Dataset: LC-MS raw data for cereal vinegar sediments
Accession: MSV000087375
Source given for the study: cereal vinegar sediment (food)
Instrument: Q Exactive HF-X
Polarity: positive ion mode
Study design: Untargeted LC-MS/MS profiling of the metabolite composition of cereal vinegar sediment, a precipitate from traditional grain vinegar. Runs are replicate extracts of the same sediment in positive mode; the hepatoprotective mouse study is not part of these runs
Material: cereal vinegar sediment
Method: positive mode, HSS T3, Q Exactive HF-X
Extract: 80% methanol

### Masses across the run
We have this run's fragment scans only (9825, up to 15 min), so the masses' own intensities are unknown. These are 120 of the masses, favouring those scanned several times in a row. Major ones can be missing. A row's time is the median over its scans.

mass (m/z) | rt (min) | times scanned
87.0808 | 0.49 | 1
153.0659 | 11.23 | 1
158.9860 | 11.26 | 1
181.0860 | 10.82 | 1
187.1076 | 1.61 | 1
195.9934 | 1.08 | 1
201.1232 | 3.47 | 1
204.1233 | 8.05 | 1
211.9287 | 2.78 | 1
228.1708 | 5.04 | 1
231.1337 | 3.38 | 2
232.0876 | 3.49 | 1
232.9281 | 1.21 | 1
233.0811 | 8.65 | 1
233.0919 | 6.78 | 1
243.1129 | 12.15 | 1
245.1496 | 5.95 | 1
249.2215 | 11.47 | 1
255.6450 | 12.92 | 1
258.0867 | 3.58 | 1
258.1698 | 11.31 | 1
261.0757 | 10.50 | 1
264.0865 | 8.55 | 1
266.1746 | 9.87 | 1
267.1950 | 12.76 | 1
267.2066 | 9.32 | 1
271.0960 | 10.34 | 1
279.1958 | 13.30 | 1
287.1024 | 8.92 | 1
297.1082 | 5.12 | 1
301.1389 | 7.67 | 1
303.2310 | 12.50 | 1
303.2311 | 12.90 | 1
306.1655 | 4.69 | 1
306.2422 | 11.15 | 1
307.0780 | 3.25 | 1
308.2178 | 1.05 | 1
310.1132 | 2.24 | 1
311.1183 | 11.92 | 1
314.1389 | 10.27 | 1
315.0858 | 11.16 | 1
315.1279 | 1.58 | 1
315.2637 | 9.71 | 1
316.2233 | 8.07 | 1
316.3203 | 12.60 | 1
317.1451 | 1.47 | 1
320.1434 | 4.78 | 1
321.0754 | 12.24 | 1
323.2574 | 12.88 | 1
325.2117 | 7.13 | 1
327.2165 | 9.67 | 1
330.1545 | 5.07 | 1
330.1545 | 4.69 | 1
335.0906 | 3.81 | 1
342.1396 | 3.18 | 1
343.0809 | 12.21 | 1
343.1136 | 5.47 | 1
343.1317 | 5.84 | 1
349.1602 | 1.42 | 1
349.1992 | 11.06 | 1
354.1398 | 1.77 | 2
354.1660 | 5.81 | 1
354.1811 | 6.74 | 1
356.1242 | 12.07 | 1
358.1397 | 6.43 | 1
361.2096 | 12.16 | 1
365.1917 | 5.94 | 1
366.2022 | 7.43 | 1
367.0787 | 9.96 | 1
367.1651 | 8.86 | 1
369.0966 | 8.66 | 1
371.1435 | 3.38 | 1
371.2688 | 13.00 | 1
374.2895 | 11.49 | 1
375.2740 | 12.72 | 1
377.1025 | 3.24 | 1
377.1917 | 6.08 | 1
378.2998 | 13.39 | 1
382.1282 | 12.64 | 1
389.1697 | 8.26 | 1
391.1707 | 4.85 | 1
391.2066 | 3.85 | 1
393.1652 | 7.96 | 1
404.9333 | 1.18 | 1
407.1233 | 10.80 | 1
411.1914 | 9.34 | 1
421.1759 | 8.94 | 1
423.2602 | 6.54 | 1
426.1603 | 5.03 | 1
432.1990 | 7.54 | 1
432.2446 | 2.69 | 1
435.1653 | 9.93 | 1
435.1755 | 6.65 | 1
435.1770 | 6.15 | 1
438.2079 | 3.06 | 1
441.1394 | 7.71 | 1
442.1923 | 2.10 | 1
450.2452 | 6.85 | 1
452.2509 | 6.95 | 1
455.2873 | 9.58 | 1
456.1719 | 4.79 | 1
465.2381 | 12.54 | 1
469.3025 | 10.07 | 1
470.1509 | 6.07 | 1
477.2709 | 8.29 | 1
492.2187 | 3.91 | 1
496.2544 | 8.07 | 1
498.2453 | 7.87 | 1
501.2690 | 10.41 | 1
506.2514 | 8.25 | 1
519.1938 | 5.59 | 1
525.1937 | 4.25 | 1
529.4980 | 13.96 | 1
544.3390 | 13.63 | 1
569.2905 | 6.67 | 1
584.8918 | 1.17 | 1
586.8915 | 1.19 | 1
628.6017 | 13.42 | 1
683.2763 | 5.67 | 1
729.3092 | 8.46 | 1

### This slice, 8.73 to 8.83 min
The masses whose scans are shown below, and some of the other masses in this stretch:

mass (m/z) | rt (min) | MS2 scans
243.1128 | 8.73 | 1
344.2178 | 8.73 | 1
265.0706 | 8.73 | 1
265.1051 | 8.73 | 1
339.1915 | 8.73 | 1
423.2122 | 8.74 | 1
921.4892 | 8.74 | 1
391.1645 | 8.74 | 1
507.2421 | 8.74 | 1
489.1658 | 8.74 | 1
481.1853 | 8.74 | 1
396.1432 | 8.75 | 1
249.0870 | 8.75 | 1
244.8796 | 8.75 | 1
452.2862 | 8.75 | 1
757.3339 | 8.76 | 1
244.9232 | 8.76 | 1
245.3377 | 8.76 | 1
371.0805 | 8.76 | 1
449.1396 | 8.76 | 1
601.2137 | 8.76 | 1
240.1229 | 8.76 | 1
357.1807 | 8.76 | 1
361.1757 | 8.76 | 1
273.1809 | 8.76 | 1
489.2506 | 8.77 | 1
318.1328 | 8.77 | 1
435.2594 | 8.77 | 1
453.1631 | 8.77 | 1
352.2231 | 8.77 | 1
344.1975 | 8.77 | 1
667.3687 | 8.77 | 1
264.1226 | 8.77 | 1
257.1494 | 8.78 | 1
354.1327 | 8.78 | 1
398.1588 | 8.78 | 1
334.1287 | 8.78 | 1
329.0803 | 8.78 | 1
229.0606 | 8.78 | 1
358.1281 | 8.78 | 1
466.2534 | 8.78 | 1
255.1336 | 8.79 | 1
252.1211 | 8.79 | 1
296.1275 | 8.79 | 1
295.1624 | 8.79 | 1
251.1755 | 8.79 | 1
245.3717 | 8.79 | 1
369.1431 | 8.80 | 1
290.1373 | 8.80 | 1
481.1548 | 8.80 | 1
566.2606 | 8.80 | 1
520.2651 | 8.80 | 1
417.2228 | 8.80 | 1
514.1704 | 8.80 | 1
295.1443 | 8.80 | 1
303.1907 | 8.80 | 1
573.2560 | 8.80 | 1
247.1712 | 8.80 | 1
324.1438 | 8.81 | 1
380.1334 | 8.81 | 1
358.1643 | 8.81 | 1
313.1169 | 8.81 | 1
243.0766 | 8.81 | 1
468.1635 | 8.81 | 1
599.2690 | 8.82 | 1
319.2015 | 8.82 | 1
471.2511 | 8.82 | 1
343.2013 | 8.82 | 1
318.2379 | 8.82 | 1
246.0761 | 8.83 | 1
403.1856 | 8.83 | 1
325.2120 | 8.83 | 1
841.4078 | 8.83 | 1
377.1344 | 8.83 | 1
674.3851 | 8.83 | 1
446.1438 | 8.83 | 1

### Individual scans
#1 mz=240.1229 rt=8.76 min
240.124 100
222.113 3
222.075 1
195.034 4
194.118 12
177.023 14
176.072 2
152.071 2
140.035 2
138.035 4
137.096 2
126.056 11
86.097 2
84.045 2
Best ion formula, uncertain: C12H18NO4+.
Peaks:
- 84.045 C4H6NO+
- 86.097 C5H12N+
- 126.056 C6H8NO2+
- 137.096 C9H13O+
- 140.035 C6H6NO3+
- 152.071 C8H10NO2+
- 176.072 C10H10NO2+
- 194.118 C11H16NO2+
- 222.113 C12H16NO3+
- 240.124 C12H18NO4+ (precursor)

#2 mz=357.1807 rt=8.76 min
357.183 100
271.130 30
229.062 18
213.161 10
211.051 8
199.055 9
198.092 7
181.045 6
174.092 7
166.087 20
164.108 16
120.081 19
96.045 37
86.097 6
Composition C20H25N2O4+; not identified further. Class: Carboxylic acids and derivatives.
Peaks:
- 86.097 C5H12N+
- 96.045 C5H6NO+
- 120.081 C8H10N+
- 164.108 C10H14NO+
- 166.087 C9H12NO2+
- 174.092 C11H12NO+
- 198.092 C13H12NO+
- 211.051 C12H7N2O2+
- 229.062 C12H9N2O3+
- 357.183 C20H25N2O4+ (precursor)

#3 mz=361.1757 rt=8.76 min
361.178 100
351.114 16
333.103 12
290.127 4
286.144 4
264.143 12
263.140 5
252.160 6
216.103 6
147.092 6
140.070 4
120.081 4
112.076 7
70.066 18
Best ion formula, uncertain: C19H25N2O5+. A better scan would help confirm this.
Possible structures for C19H21NO5 [M+NH4]+ (probability):
- 23% Osemozotan, c1ccc2c(c1)OCC(CNCCCOc1ccc3c(c1)OCO3)O2
- 77% not listed
Peaks:
- 70.066 C4H8N+
- 112.076 C6H10NO+
- 120.081 C8H10N+
- 140.070 C7H10NO2+
- 147.092 C9H11N2+
- 216.103 C13H14NO2+
- 252.160 C14H22NO3+
- 263.140 C14H19N2O3+
- 286.144 C17H20NO3+
- 290.127 C15H18N2O4+•
- 361.178 C19H25N2O5+ (precursor)

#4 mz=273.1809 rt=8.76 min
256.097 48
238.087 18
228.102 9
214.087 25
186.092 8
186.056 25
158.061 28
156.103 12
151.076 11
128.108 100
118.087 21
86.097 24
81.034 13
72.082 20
Ion C13H25N2O4+, likely [M+H]+ of C13H24N2O4; structure open. Class: Carboxylic acids and derivatives.
Peaks:
- 72.082 C4H10N+
- 81.034 C5H5O+
- 86.097 C5H12N+
- 118.087 C5H12NO2+
- 128.108 C7H14NO+
- 156.103 C8H14NO2+

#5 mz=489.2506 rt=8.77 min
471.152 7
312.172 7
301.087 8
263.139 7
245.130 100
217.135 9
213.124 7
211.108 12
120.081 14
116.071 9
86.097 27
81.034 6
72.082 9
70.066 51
Possibly a dimer of the ion at 245.130. Fragments with one fitting formula: 120.081 C8H10N+, 116.071 C5H10NO2+, 86.097 C5H12N+, 81.034 C5H5O+, 72.082 C4H10N+, 70.066 C4H8N+.

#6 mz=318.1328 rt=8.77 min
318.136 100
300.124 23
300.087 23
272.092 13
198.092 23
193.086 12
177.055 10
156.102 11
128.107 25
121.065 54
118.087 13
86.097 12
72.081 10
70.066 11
Composition C17H20NO5+; not identified further.
Peaks:
- 70.066 C4H8N+
- 72.081 C4H10N+
- 86.097 C5H12N+
- 118.087 C5H12NO2+
- 121.065 C8H9O+
- 128.107 C7H14NO+
- 156.102 C8H14NO2+
- 177.055 C10H9O3+
- 193.086 C11H13O3+
- 198.092 C13H12NO+
- 272.092 C15H14NO4+
- 300.124 C17H18NO4+
- 318.136 C17H20NO5+ (precursor)

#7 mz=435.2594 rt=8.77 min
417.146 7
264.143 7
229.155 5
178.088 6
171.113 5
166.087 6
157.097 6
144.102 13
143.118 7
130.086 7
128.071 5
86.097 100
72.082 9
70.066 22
Best ion formula, uncertain: C22H35N4O5+. Another ion of the same compound would help confirm this.
Peaks:
- 70.066 C4H8N+
- 72.082 C4H10N+
- 86.097 C5H12N+
- 128.071 C6H10NO2+
- 130.086 C6H12NO2+
- 143.118 C7H15N2O+
- 144.102 C7H14NO2+
- 157.097 C7H13N2O2+
- 166.087 C9H12NO2+
- 171.113 C8H15N2O2+
- 178.088 C10H12NO2+
- 229.155 C11H21N2O3+

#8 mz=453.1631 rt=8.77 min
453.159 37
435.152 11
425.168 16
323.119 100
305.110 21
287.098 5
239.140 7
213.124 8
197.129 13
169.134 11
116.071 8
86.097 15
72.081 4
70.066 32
Fragments with one fitting formula: 169.134 C9H17N2O+, 116.071 C5H10NO2+, 86.097 C5H12N+, 70.066 C4H8N+.

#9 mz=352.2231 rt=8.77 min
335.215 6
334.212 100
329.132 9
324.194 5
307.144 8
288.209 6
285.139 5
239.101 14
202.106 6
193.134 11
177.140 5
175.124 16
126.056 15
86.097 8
Ion C18H30N3O4+, likely [M+H]+ of C18H29N3O4; structure open.

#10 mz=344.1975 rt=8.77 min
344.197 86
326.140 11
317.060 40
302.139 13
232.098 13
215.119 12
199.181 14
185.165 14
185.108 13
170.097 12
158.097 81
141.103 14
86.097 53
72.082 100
Candidate ion formulas, none certain: C19H26N3O3+, score 0.64. The first would be C19H25N3O3 as [M+H]+. Assuming C19H26N3O3+: assigned ions: 232.098 C13H14NO3+, 215.119 C13H15N2O+, 185.165 C10H21N2O+, 185.108 C12H13N2+, 170.097 C12H12N+, 158.097 C11H12N+, 141.103 C7H13N2O+, 86.097 C5H12N+, 72.082 C4H10N+.

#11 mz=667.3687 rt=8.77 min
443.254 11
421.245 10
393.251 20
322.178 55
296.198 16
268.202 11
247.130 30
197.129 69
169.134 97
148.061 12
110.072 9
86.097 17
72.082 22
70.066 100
Fragments with one fitting formula: 169.134 C9H17N2O+, 110.072 C5H8N3+, 86.097 C5H12N+, 72.082 C4H10N+, 70.066 C4H8N+.

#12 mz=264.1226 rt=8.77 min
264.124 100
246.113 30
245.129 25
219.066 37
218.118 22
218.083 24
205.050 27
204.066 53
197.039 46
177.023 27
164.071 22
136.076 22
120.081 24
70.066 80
Ion C14H18NO4+, likely [M+H]+ of C14H17NO4; structure open.
Peaks:
- 70.066 C4H8N+
- 120.081 C8H10N+
- 136.076 C8H10NO+
- 164.071 C9H10NO2+
- 204.066 C11H10NO3+
- 205.050 C11H9O4+
- 218.083 C12H12NO3+
- 218.118 C13H16NO2+
- 219.066 C12H11O4+
- 246.113 C14H16NO3+
- 264.124 C14H18NO4+ (precursor)

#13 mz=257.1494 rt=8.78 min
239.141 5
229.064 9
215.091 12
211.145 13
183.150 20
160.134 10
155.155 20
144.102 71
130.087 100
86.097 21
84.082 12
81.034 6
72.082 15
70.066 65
Ion C12H21N2O4+, likely [M+H]+ of C12H20N2O4; structure open. Class: Carboxylic acids and derivatives.
Peaks:
- 70.066 C4H8N+
- 72.082 C4H10N+
- 81.034 C5H5O+
- 84.082 C5H10N+
- 86.097 C5H12N+
- 130.087 C6H12NO2+
- 144.102 C7H14NO2+
- 155.155 C9H19N2+
- 160.134 C8H18NO2+
- 183.150 C10H19N2O+
- 211.145 C11H19N2O2+

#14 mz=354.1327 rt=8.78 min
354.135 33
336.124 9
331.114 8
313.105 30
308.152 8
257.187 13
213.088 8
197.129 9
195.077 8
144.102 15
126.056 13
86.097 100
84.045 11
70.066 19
Best ion formula, uncertain: C20H20NO5+. A better scan would help confirm this.
Peaks:
- 70.066 C4H8N+
- 84.045 C4H6NO+
- 86.097 C5H12N+
- 126.056 C6H8NO2+
- 336.124 C20H18NO4+
- 354.135 C20H20NO5+ (precursor)

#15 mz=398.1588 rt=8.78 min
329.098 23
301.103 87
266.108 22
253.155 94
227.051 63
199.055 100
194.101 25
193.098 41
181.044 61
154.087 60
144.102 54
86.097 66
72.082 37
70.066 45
Fragments with one fitting formula: 154.087 C8H12NO2+, 86.097 C5H12N+, 72.082 C4H10N+, 70.066 C4H8N+.

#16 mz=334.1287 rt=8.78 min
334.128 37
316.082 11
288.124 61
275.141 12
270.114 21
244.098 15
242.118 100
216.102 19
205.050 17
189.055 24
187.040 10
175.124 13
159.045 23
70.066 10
Ion C17H20NO6+, likely [M+H]+ of C17H19NO6; structure open. Class: Carboxylic acids and derivatives.
Peaks:
- 70.066 C4H8N+
- 159.045 C10H7O2+
- 187.040 C11H7O3+
- 189.055 C11H9O3+
- 205.050 C11H9O4+
- 216.102 C13H14NO2+
- 242.118 C15H16NO2+
- 244.098 C14H14NO3+
- 270.114 C16H16NO3+
- 288.124 C16H18NO4+
- 334.128 C17H20NO6+ (precursor)

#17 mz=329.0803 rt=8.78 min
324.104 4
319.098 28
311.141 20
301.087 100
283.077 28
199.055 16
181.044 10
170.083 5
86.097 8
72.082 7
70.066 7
Mass differences fit CO to 301.087, CH2O2 to 283.077. Candidate ion formulas, none certain: C13H17N2O6S+, score 0.66. The first would be C13H16N2O6S as [M+H]+. Assuming C13H17N2O6S+: fragments: 301.087 C12H17N2O5S+, 283.077 C12H15N2O4S+, 199.055 C8H11N2O2S+, 181.044 C8H9N2OS+, 170.083 C8H12NO3+, 86.097 C5H12N+, 72.082 C4H10N+, 70.066 C4H8N+.

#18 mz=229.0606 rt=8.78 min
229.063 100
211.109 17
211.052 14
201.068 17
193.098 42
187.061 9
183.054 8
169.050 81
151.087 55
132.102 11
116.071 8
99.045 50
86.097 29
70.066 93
Ion C12H9N2O3+, likely [M+H]+ of C12H8N2O3; structure open.

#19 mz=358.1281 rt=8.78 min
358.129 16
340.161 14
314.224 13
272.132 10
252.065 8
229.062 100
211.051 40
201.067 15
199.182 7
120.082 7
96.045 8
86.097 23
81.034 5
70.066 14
Best ion formula, uncertain: C19H20NO6+. Another ion of the same compound would help confirm this. Some main peaks are unassigned, so the spectrum may be mixed.

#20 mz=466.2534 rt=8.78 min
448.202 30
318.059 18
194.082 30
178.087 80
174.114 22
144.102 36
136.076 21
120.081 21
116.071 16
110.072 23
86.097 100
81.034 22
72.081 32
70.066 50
Fragments with one fitting formula: 174.114 C8H16NO3+, 144.102 C7H14NO2+, 136.076 C8H10NO+, 120.081 C8H10N+, 116.071 C5H10NO2+, 110.072 C5H8N3+, 86.097 C5H12N+, 81.034 C5H5O+, 72.081 C4H10N+.

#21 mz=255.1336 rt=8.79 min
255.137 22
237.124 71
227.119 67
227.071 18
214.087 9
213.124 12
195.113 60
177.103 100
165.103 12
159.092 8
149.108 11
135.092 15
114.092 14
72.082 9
Ion C12H19N2O4+, likely [M+H]+ of C12H18N2O4; structure open.
Peaks:
- 72.082 C4H10N+
- 114.092 C6H12NO+
- 135.092 C8H11N2+
- 149.108 C9H13N2+
- 159.092 C10H11N2+
- 165.103 C9H13N2O+
- 177.103 C10H13N2O+
- 195.113 C10H15N2O2+
- 213.124 C10H17N2O3+
- 237.124 C12H17N2O3+
- 255.137 C12H19N2O4+ (precursor)

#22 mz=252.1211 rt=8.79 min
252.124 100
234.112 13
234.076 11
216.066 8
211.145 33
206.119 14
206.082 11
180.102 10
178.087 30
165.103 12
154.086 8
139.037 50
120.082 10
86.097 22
Best ion formula, uncertain: C13H18NO4+.

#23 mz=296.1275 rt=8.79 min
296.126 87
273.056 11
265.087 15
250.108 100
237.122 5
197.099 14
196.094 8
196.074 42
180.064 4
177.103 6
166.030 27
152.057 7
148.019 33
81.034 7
Mass differences fit CH5N to 265.087. Fragments with one fitting formula: 81.034 C5H5O+.

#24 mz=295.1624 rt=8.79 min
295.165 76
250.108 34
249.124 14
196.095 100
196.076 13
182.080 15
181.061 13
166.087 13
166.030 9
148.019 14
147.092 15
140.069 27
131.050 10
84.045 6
Ion C13H24N2NaO4+, likely [M+Na]+ of C13H24N2O4; structure open. Class: Carboxylic acids and derivatives. Another ion of the same compound would help confirm this.
Peaks:
- 84.045 C4H6NO+
- 131.050 C9H7O+
- 140.069 C5H11NNaO2+
- 147.092 C9H11N2+
- 166.087 C9H12NO2+
- 182.080 C7H13NNaO3+
- 196.095 C8H15NNaO3+
- 295.165 C13H24N2NaO4+ (precursor)

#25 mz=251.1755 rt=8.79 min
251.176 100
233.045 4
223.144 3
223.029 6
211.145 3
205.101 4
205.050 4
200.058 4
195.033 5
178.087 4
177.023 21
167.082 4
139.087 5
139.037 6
Mass differences fit C2H4 to 223.144. Fragments with one fitting formula: 167.082 C8H11N2O2+, 139.087 C7H11N2O+.

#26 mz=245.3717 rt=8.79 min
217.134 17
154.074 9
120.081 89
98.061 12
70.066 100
Unknown.

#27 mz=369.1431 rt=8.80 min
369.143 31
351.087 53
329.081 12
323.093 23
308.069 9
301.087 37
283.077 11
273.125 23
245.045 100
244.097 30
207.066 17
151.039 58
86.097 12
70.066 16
Fragments with one fitting formula: 86.097 C5H12N+, 70.066 C4H8N+.

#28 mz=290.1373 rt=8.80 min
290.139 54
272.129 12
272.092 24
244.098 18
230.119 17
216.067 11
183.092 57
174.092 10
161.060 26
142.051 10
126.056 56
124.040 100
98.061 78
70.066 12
Mass differences fit H2O to 272.129, C2H6O to 244.098. Fragments with one fitting formula: 142.051 C6H8NO3+, 126.056 C6H8NO2+, 124.040 C6H6NO2+, 98.061 C5H8NO+, 70.066 C4H8N+.

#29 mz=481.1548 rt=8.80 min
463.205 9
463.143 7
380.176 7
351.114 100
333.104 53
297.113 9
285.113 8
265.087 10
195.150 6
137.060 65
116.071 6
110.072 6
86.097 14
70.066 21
Fragments with one fitting formula: 116.071 C5H10NO2+, 110.072 C5H8N3+, 86.097 C5H12N+, 70.066 C4H8N+. Candidate ion formulas, none certain: C24H25N4O5S+, score 0.10.

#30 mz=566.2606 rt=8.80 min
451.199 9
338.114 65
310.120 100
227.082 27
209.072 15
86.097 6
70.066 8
Ion C29H36N5O7+, likely [M+H]+ of C29H35N5O7; structure open. Class: Carboxylic acids and derivatives.
Possible structures for C29H35N5O7 [M+H]+ (probability):
- 7% Cc1nc(C(=O)NC(CCC(=O)O)C(=O)NC(CC(C)C)C(=O)N2CCCC2C(=O)O)cc2c1[nH]c1ccccc12 (in silico)
- 7% CCC(C)C(NC(=O)C(CCC(=O)O)NC(=O)c1cc2c([nH]c3ccccc32)c(C)n1)C(=O)N1CCCC1C(=O)O (in silico)
- 86% not listed
Peaks:
- 70.066 C4H8N+
- 86.097 C5H12N+
- 209.072 C13H9N2O+
- 227.082 C13H11N2O2+
- 310.120 C17H16N3O3+
- 338.114 C18H16N3O4+
- 451.199 C24H27N4O5+

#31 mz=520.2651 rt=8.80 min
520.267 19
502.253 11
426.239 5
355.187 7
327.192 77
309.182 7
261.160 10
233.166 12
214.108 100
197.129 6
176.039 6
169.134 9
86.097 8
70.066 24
Ion C26H38N3O8+, likely [M+H]+ of C26H37N3O8; structure open.
Peaks:
- 70.066 C4H8N+
- 86.097 C5H12N+
- 169.134 C9H17N2O+
- 197.129 C10H17N2O2+
- 214.108 C10H16NO4+
- 233.166 C14H21N2O+
- 261.160 C15H21N2O2+
- 309.182 C16H25N2O4+
- 327.192 C16H27N2O5+
- 355.187 C17H27N2O6+
- 426.239 C24H32N3O4+
- 520.267 C26H38N3O8+ (precursor)

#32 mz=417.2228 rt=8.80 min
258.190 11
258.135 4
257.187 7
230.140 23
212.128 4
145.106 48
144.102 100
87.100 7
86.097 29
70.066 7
Fragments with one fitting formula: 144.102 C7H14NO2+, 86.097 C5H12N+, 70.066 C4H8N+.

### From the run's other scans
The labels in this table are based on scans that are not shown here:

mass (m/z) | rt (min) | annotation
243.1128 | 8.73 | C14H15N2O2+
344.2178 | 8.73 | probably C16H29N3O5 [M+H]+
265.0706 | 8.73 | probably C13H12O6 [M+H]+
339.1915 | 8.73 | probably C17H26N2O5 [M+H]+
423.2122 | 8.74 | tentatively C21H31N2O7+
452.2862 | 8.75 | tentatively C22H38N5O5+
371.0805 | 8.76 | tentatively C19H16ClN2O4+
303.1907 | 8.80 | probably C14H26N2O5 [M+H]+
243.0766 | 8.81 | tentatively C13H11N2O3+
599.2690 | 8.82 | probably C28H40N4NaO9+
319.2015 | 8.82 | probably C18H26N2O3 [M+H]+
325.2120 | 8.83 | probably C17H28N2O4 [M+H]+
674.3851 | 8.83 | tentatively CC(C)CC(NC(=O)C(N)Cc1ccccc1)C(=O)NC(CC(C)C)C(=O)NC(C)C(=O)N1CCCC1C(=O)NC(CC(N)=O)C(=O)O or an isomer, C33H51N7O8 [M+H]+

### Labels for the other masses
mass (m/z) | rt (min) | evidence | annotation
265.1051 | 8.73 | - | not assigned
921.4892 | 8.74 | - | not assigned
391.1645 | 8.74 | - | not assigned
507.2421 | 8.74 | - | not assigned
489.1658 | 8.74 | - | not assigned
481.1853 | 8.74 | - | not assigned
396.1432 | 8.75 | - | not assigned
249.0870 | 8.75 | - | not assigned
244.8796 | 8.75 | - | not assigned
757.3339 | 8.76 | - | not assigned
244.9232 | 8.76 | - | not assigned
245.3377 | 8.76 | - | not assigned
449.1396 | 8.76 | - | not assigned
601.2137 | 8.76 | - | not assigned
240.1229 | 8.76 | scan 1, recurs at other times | tentatively C12H18NO4+ (perhaps background, or a peak's tail)
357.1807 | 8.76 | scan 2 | C20H25N2O4+
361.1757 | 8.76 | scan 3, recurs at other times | tentatively C19H25N2O5+ (perhaps background, or a peak's tail)
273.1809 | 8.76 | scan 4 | probably C13H24N2O4 [M+H]+
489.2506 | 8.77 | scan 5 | not assigned
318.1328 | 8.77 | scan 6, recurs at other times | C17H20NO5+ (perhaps background, or a peak's tail)
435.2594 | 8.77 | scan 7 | tentatively C22H35N4O5+
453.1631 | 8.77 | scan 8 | not assigned
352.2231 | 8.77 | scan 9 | probably C18H29N3O4 [M+H]+
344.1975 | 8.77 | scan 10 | not assigned
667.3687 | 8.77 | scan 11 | not assigned
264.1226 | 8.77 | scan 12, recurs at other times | probably C14H17NO4 [M+H]+ (perhaps background, or a peak's tail)
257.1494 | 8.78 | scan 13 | probably C12H20N2O4 [M+H]+
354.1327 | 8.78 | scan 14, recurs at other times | tentatively C20H20NO5+ (perhaps background, or a peak's tail)
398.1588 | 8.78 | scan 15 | not assigned
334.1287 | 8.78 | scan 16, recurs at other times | probably C17H19NO6 [M+H]+ (perhaps background, or a peak's tail)
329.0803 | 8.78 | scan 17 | not assigned
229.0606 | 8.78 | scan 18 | probably C12H8N2O3 [M+H]+
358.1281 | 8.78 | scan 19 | tentatively C19H20NO6+ (the spectrum may be mixed)
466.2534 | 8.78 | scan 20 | not assigned
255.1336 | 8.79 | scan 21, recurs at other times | probably C12H18N2O4 [M+H]+ (perhaps background, or a peak's tail)
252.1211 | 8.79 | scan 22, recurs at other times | tentatively C13H18NO4+ (perhaps background, or a peak's tail)
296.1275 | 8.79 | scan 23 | not assigned
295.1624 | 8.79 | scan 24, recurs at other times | probably C13H24N2O4 [M+Na]+ (perhaps background, or a peak's tail)
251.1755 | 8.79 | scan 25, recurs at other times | not assigned (perhaps background, or a peak's tail)
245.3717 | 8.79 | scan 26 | not assigned
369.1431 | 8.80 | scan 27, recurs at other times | not assigned (perhaps background, or a peak's tail)
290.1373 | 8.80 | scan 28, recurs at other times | not assigned (perhaps background, or a peak's tail)
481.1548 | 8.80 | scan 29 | not assigned
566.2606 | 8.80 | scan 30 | probably C29H35N5O7 [M+H]+
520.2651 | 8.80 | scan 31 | probably C26H37N3O8 [M+H]+
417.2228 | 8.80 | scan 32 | not assigned
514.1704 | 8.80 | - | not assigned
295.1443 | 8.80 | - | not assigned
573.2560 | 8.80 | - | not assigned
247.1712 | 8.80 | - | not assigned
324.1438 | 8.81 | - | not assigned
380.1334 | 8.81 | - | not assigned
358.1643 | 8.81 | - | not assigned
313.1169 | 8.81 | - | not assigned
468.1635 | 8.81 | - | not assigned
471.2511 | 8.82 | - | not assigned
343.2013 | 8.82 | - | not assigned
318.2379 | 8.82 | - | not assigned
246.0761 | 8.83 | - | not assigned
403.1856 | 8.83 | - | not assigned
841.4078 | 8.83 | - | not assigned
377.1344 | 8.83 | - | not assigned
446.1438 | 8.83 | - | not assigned